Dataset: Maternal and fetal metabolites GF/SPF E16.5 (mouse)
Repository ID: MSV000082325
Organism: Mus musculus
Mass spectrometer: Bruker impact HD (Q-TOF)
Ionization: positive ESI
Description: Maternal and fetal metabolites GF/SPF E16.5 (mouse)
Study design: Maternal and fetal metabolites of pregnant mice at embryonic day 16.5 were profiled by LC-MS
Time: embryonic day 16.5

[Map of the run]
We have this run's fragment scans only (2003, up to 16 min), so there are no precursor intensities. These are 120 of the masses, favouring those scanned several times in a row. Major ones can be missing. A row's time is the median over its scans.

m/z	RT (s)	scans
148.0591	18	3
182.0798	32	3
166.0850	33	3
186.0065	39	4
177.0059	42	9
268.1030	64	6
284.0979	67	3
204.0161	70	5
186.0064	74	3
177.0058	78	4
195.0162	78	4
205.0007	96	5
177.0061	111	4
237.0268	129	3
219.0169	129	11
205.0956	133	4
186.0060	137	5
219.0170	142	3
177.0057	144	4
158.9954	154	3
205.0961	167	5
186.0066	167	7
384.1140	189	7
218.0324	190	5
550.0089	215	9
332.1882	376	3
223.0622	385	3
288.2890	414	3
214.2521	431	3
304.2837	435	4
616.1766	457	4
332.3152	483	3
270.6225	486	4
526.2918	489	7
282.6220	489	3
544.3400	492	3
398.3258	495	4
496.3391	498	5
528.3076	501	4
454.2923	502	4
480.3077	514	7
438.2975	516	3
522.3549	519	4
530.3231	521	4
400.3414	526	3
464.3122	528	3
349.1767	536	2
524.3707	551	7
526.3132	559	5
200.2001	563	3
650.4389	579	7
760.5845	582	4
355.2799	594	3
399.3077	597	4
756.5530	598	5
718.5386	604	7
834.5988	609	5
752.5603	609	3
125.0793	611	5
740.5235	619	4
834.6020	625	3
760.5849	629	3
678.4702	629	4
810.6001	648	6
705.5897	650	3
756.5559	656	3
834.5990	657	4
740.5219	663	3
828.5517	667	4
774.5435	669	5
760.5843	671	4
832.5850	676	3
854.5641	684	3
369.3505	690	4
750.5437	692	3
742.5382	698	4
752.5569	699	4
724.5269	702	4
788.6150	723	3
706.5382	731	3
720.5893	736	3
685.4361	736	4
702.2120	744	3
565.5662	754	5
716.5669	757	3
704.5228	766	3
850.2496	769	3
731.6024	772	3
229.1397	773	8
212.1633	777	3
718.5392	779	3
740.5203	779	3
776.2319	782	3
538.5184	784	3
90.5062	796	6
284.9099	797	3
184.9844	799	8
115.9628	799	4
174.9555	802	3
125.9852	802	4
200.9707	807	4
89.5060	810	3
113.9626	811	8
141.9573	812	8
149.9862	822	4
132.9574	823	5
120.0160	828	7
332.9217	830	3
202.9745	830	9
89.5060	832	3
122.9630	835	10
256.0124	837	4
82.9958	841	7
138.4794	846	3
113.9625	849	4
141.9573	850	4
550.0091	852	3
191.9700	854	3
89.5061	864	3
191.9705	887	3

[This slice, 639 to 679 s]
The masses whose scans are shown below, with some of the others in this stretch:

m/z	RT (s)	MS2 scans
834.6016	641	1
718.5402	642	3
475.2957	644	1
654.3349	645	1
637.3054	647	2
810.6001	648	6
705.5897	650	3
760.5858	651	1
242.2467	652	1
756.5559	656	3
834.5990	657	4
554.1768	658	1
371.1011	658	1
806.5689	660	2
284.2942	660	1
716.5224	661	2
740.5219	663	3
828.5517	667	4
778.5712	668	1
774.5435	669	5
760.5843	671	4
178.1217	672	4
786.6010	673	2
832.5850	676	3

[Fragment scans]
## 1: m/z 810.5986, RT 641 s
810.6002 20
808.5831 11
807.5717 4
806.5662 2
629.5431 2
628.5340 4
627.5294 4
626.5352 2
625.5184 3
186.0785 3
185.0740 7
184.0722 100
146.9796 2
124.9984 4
Likely formula C46H84NO8P ([M+H]+, ion C46H85NO8P+). Estimated probability 0.96. Class: Glycerophospholipids.
Peak assignments: 810.6002 precursor; 627.5294 C41H71O4+; 184.0722 C5H15NO4P+

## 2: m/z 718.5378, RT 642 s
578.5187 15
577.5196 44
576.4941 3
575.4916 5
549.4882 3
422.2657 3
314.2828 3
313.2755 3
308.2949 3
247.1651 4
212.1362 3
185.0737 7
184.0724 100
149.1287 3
Ion formula C39H77NO8P+; adduct and structure open. Estimated probability 1.00. Class: Glycerophospholipids.
Peak assignments: 577.5196 C37H69O4+; 184.0724 C5H15NO4P+

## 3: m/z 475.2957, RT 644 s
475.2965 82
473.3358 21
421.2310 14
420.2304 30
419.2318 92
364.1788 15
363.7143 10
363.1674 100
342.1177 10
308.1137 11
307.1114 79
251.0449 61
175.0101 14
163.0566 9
Tentative composition C28H44O4P+. This scan alone may not settle the call.

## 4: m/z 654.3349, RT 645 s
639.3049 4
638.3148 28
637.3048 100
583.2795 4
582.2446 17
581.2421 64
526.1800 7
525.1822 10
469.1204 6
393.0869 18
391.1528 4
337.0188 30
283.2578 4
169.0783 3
Tentative composition C33H54NO8P2+. The call may need more than this one scan. Estimated probability 0.53.
Possible structures for C33H50O8P2 [M+NH4]+ (probability): 25% CC(C)(C)c1ccc(OP2(=O)OCC3(CO2)COP(=O)(Oc2ccc(C(C)(C)C)cc2C(C)(C)C)OC3)c(C(C)(C)C)c1; 75% something else
Peak assignments: 638.3148 C33H52O8P2+•; 637.3048 C33H51O8P2+ (loss of NH3); 581.2421 C29H43O8P2+ (loss of C4H11N); 525.1822 C25H35O8P2+; 393.0869 C15H23O8P2+

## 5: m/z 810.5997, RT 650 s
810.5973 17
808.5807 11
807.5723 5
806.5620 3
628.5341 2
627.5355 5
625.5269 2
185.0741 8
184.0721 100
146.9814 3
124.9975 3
Likely formula C46H84NO8P ([M+H]+, ion C46H85NO8P+). Estimated probability 0.97. Class: Glycerophospholipids.
Peak assignments: 810.5973 precursor; 184.0721 C5H15NO4P+

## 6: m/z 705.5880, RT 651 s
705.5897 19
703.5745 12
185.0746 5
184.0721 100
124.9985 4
Ion formula C39H82N2O6P+; adduct and structure open. Estimated probability 1.00. Class: Sphingolipids.
Peak assignments: 705.5897 precursor; 184.0721 C5H15NO4P+

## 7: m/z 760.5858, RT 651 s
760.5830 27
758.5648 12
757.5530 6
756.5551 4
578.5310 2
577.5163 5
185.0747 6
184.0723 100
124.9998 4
Lipid: PC 34:1 (C42H82NO8P, [M+H]+).
Peak assignments: 760.5830 precursor; 577.5163 C37H69O4+; 184.0723 C5H15NO4P+; 124.9998 C2H6O4P+

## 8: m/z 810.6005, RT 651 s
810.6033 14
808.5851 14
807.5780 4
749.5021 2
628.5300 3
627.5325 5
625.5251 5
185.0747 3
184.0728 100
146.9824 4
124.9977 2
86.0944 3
Likely formula C46H84NO8P ([M+H]+, ion C46H85NO8P+). Estimated probability 0.94. Class: Glycerophospholipids.
Peak assignments: 810.6033 precursor; 627.5325 C41H71O4+; 184.0728 C5H15NO4P+

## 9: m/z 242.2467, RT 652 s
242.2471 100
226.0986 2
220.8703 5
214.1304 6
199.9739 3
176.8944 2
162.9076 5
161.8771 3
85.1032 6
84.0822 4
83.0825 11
Tentative composition C15H32NO+. This scan alone may not settle the call.

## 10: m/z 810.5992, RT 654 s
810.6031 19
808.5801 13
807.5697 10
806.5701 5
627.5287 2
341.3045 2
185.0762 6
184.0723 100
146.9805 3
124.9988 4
Likely formula C46H84NO8P ([M+H]+, ion C46H85NO8P+). Estimated probability 0.98. Class: Glycerophospholipids.
Peak assignments: 810.6031 precursor; 184.0723 C5H15NO4P+; 124.9988 C2H6O4P+

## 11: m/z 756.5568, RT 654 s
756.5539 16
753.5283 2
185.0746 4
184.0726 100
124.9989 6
Lipid: PC 34:3 (C42H78NO8P, [M+H]+).
Peak assignments: 756.5539 precursor; 184.0726 C5H15NO4P+; 124.9989 C2H6O4P+

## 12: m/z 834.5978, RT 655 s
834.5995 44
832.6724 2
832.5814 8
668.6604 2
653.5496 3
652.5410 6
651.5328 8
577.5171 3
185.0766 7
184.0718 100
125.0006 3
[M+H]+ of PC 40:6, C48H84NO8P (rule-based lipid annotation).
Peak assignments: 834.5995 precursor; 184.0718 C5H15NO4P+

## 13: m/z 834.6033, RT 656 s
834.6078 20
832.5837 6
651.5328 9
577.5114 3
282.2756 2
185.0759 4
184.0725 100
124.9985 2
PC 40:6, C48H84NO8P, [M+H]+; phosphatidylcholine by its class-specific fragments.
Peak assignments: 834.6078 precursor; 184.0725 C5H15NO4P+

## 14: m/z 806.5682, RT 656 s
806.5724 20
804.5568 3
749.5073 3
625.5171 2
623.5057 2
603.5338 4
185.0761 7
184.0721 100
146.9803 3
Likely formula C46H80NO8P ([M+H]+, ion C46H81NO8P+). Estimated probability 0.92. Class: Glycerophospholipids.
Peak assignments: 806.5724 precursor; 603.5338 C39H71O4+; 184.0721 C5H15NO4P+

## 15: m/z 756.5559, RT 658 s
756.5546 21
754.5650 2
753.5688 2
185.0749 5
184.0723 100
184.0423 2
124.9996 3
phosphatidylcholine; PC 34:3; C42H78NO8P; [M+H]+.
Peak assignments: 756.5546 precursor; 184.0723 C5H15NO4P+

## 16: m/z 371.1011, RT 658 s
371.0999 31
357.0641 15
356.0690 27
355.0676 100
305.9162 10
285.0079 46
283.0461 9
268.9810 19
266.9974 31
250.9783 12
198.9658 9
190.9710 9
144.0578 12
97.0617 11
Likely siloxane background ion. Estimated probability 0.95.

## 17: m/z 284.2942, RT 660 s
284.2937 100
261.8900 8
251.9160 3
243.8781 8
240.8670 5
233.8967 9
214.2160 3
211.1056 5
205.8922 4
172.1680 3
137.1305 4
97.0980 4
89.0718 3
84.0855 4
Tentative composition C18H38NO+.

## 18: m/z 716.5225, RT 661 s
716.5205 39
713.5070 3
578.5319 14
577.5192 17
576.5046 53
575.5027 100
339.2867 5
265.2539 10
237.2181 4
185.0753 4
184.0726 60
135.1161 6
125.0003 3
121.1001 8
Ion formula C39H75NO8P+; adduct and structure open. Estimated probability 1.00. Class: Glycerophospholipids.
Peak assignments: 716.5205 precursor; 577.5192 C37H69O4+; 575.5027 C37H67O4+; 339.2867 C21H39O3+; 184.0726 C5H15NO4P+; 135.1161 C10H15+; 121.1001 C9H13+

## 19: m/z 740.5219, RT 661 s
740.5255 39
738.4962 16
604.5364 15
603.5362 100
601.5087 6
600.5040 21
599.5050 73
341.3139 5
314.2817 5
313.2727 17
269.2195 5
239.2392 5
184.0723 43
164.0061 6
Ion formula C41H75NO8P+; adduct and structure open. Estimated probability 0.99. Class: Glycerophospholipids.
Peak assignments: 740.5255 precursor; 603.5362 C39H71O4+; 599.5050 C39H67O4+; 314.2817 C22H36N+; 313.2727 C19H37O3+; 184.0723 C5H15NO4P+

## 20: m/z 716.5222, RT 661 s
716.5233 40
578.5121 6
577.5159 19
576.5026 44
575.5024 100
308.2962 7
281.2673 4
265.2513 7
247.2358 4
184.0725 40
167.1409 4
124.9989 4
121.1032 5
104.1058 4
Ion formula C39H75NO8P+; adduct and structure open. Estimated probability 1.00. Class: Glycerophospholipids.
Peak assignments: 716.5233 precursor; 578.5121 C36H68NO4+; 577.5159 C37H69O4+; 575.5024 C37H67O4+; 265.2513 C18H33O+; 184.0725 C5H15NO4P+; 124.9989 C2H6O4P+

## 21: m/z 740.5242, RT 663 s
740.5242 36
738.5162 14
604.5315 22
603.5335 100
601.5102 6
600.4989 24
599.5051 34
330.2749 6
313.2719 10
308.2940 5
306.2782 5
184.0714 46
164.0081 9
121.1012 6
Ion formula C41H75NO8P+; adduct and structure open. Estimated probability 0.99. Class: Glycerophospholipids.
Peak assignments: 740.5242 precursor; 603.5335 C39H71O4+; 600.4989 C38H66NO4+; 599.5051 C39H67O4+; 313.2719 C19H37O3+; 308.2940 C20H38NO+; 306.2782 C20H36NO+; 184.0714 C5H15NO4P+; 121.1012 C9H13+

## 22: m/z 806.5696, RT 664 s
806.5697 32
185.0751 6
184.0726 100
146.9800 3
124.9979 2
Lipid PC 38:6 (C46H80NO8P, [M+H]+); chains and positions are not fixed. Estimated probability 0.94.
Peak assignments: 806.5697 precursor; 184.0726 C5H15NO4P+

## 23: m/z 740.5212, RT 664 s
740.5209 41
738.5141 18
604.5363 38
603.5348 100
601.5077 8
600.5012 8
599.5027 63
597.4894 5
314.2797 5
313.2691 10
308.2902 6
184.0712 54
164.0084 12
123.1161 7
Tentative composition C41H75NO8P+. Estimated probability 0.84. Class: Glycerophospholipids.
Peak assignments: 603.5348 C39H71O4+; 599.5027 C39H67O4+; 597.4894 C39H65O4+; 123.1161 C9H15+

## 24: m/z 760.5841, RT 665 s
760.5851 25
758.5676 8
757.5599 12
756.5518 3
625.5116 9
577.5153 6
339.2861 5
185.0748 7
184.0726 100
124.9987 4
PC 34:1, C42H82NO8P, [M+H]+; phosphatidylcholine by its class-specific fragments.
Peak assignments: 760.5851 precursor; 577.5153 C37H69O4+; 339.2861 C21H39O3+; 184.0726 C5H15NO4P+

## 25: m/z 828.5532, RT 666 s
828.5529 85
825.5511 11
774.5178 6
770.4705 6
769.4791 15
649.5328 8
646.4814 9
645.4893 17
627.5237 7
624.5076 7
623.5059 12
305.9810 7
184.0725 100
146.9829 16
Ion formula C46H80NNaO8P+; adduct and structure open. Estimated probability 0.94. Class: Glycerophospholipids. This ion alone may not settle the call.
Peak assignments: 828.5529 precursor; 770.4705 C42H70NNaO8P+ (loss of C4H10); 769.4791 C43H71NaO8P+ (loss of C3H9N); 645.4893 C43H65O4+; 146.9829 C4H4O4P+

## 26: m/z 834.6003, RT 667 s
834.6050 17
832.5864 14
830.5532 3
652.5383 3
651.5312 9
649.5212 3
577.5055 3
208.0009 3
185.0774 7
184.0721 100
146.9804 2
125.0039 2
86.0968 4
Lipid PC 40:6 (C48H84NO8P, [M+H]+); chains and positions are not fixed. Estimated probability 0.95.
Peak assignments: 834.6050 precursor; 184.0721 C5H15NO4P+; 86.0968 C5H12N+

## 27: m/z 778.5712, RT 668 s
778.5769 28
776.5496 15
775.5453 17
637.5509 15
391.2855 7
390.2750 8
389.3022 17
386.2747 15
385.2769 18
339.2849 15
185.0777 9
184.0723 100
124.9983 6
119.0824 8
Tentative composition C45H81NO7P+. Estimated probability 0.80. Class: Glycerophospholipids.
Peak assignments: 778.5769 precursor; 390.2750 C20H41NO4P+; 389.3022 C25H41O3+; 385.2769 C28H35N+•; 184.0723 C5H15NO4P+; 124.9983 C2H6O4P+

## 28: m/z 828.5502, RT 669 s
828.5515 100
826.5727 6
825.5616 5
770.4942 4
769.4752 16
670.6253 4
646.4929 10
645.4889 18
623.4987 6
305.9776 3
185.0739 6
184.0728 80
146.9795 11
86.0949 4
Tentative composition C46H80NNaO8P+. Estimated probability 0.89. Class: Glycerophospholipids.
Peak assignments: 828.5515 precursor; 769.4752 C43H71NaO8P+ (loss of C3H9N); 645.4889 C43H65O4+

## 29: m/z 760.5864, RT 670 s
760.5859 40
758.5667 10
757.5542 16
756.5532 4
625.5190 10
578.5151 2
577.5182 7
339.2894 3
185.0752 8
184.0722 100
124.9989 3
PC 34:1, C42H82NO8P, [M+H]+; phosphatidylcholine by its class-specific fragments.
Peak assignments: 760.5859 precursor; 577.5182 C37H69O4+; 184.0722 C5H15NO4P+

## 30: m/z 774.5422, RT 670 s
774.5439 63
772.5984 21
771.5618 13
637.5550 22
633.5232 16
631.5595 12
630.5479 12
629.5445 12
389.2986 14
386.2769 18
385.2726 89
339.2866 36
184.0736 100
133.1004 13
Ion formula C45H77NO7P+; adduct and structure open. Estimated probability 0.98. Class: Glycerophospholipids.
Peak assignments: 774.5439 precursor; 637.5550 C43H73O3+; 633.5232 C43H69O3+; 339.2866 C21H39O3+; 184.0736 C5H15NO4P+; 133.1004 C10H13+

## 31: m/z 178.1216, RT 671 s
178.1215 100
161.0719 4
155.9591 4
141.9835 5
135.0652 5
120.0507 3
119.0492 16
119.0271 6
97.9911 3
Ion formula C11H16NO+; adduct and structure open. This scan alone may not settle the call.

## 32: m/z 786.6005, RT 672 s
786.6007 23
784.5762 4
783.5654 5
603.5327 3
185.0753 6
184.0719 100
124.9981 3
PC 36:2, C44H84NO8P, [M+H]+; phosphatidylcholine by its class-specific fragments.
Peak assignments: 786.6007 precursor; 184.0719 C5H15NO4P+

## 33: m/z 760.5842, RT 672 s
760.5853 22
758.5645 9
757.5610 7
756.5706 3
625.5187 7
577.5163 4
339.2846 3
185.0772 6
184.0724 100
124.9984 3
[M+H]+ of PC 34:1, C42H82NO8P (rule-based lipid annotation).
Peak assignments: 760.5853 precursor; 184.0724 C5H15NO4P+

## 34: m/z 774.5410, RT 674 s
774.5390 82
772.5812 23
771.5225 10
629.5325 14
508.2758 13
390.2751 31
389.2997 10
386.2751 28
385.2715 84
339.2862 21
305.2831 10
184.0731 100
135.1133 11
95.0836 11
Ion formula C45H77NO7P+; adduct and structure open. Estimated probability 1.00. Class: Glycerophospholipids.
Peak assignments: 774.5390 precursor; 339.2862 C21H39O3+; 305.2831 C21H37O+; 184.0731 C5H15NO4P+

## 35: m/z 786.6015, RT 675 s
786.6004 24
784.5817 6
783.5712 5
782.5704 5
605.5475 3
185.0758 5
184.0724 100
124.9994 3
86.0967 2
Fragments are those of a phosphatidylcholine. Mass fits PC 36:2, C44H84NO8P, as [M+H]+.
Peak assignments: 786.6004 precursor; 184.0724 C5H15NO4P+

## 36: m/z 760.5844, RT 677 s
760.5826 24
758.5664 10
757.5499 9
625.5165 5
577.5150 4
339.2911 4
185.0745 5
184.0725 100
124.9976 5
[M+H]+ of PC 34:1, C42H82NO8P (rule-based lipid annotation).
Peak assignments: 760.5826 precursor; 184.0725 C5H15NO4P+

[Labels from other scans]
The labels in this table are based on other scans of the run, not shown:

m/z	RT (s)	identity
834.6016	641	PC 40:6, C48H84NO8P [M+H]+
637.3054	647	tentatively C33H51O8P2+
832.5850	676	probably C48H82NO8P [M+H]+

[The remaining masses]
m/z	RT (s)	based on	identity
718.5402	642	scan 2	C39H77NO8P+
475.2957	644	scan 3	tentatively C28H44O4P+
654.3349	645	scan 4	tentatively C33H54NO8P2+
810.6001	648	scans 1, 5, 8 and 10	probably C46H84NO8P [M+H]+
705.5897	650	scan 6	C39H82N2O6P+
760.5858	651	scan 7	PC 34:1, C42H82NO8P [M+H]+
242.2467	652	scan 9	tentatively C15H32NO+
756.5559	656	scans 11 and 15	PC 34:3, C42H78NO8P [M+H]+
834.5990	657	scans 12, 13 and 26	PC 40:6, C48H84NO8P [M+H]+
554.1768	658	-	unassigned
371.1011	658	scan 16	probably a siloxane background ion
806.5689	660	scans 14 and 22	PC 38:6, C46H80NO8P [M+H]+
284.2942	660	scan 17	tentatively C18H38NO+
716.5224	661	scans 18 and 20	C39H75NO8P+
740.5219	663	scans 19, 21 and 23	C41H75NO8P+
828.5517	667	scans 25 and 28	probably C46H80NNaO8P+
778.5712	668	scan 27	tentatively C45H81NO7P+
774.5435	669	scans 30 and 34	C45H77NO7P+
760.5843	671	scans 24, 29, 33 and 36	PC 34:1, C42H82NO8P [M+H]+
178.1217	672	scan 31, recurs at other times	probably C11H16NO+ (perhaps background, or a peak's tail)
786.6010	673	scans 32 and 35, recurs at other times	PC 36:2, C44H84NO8P [M+H]+ (perhaps background, or a peak's tail)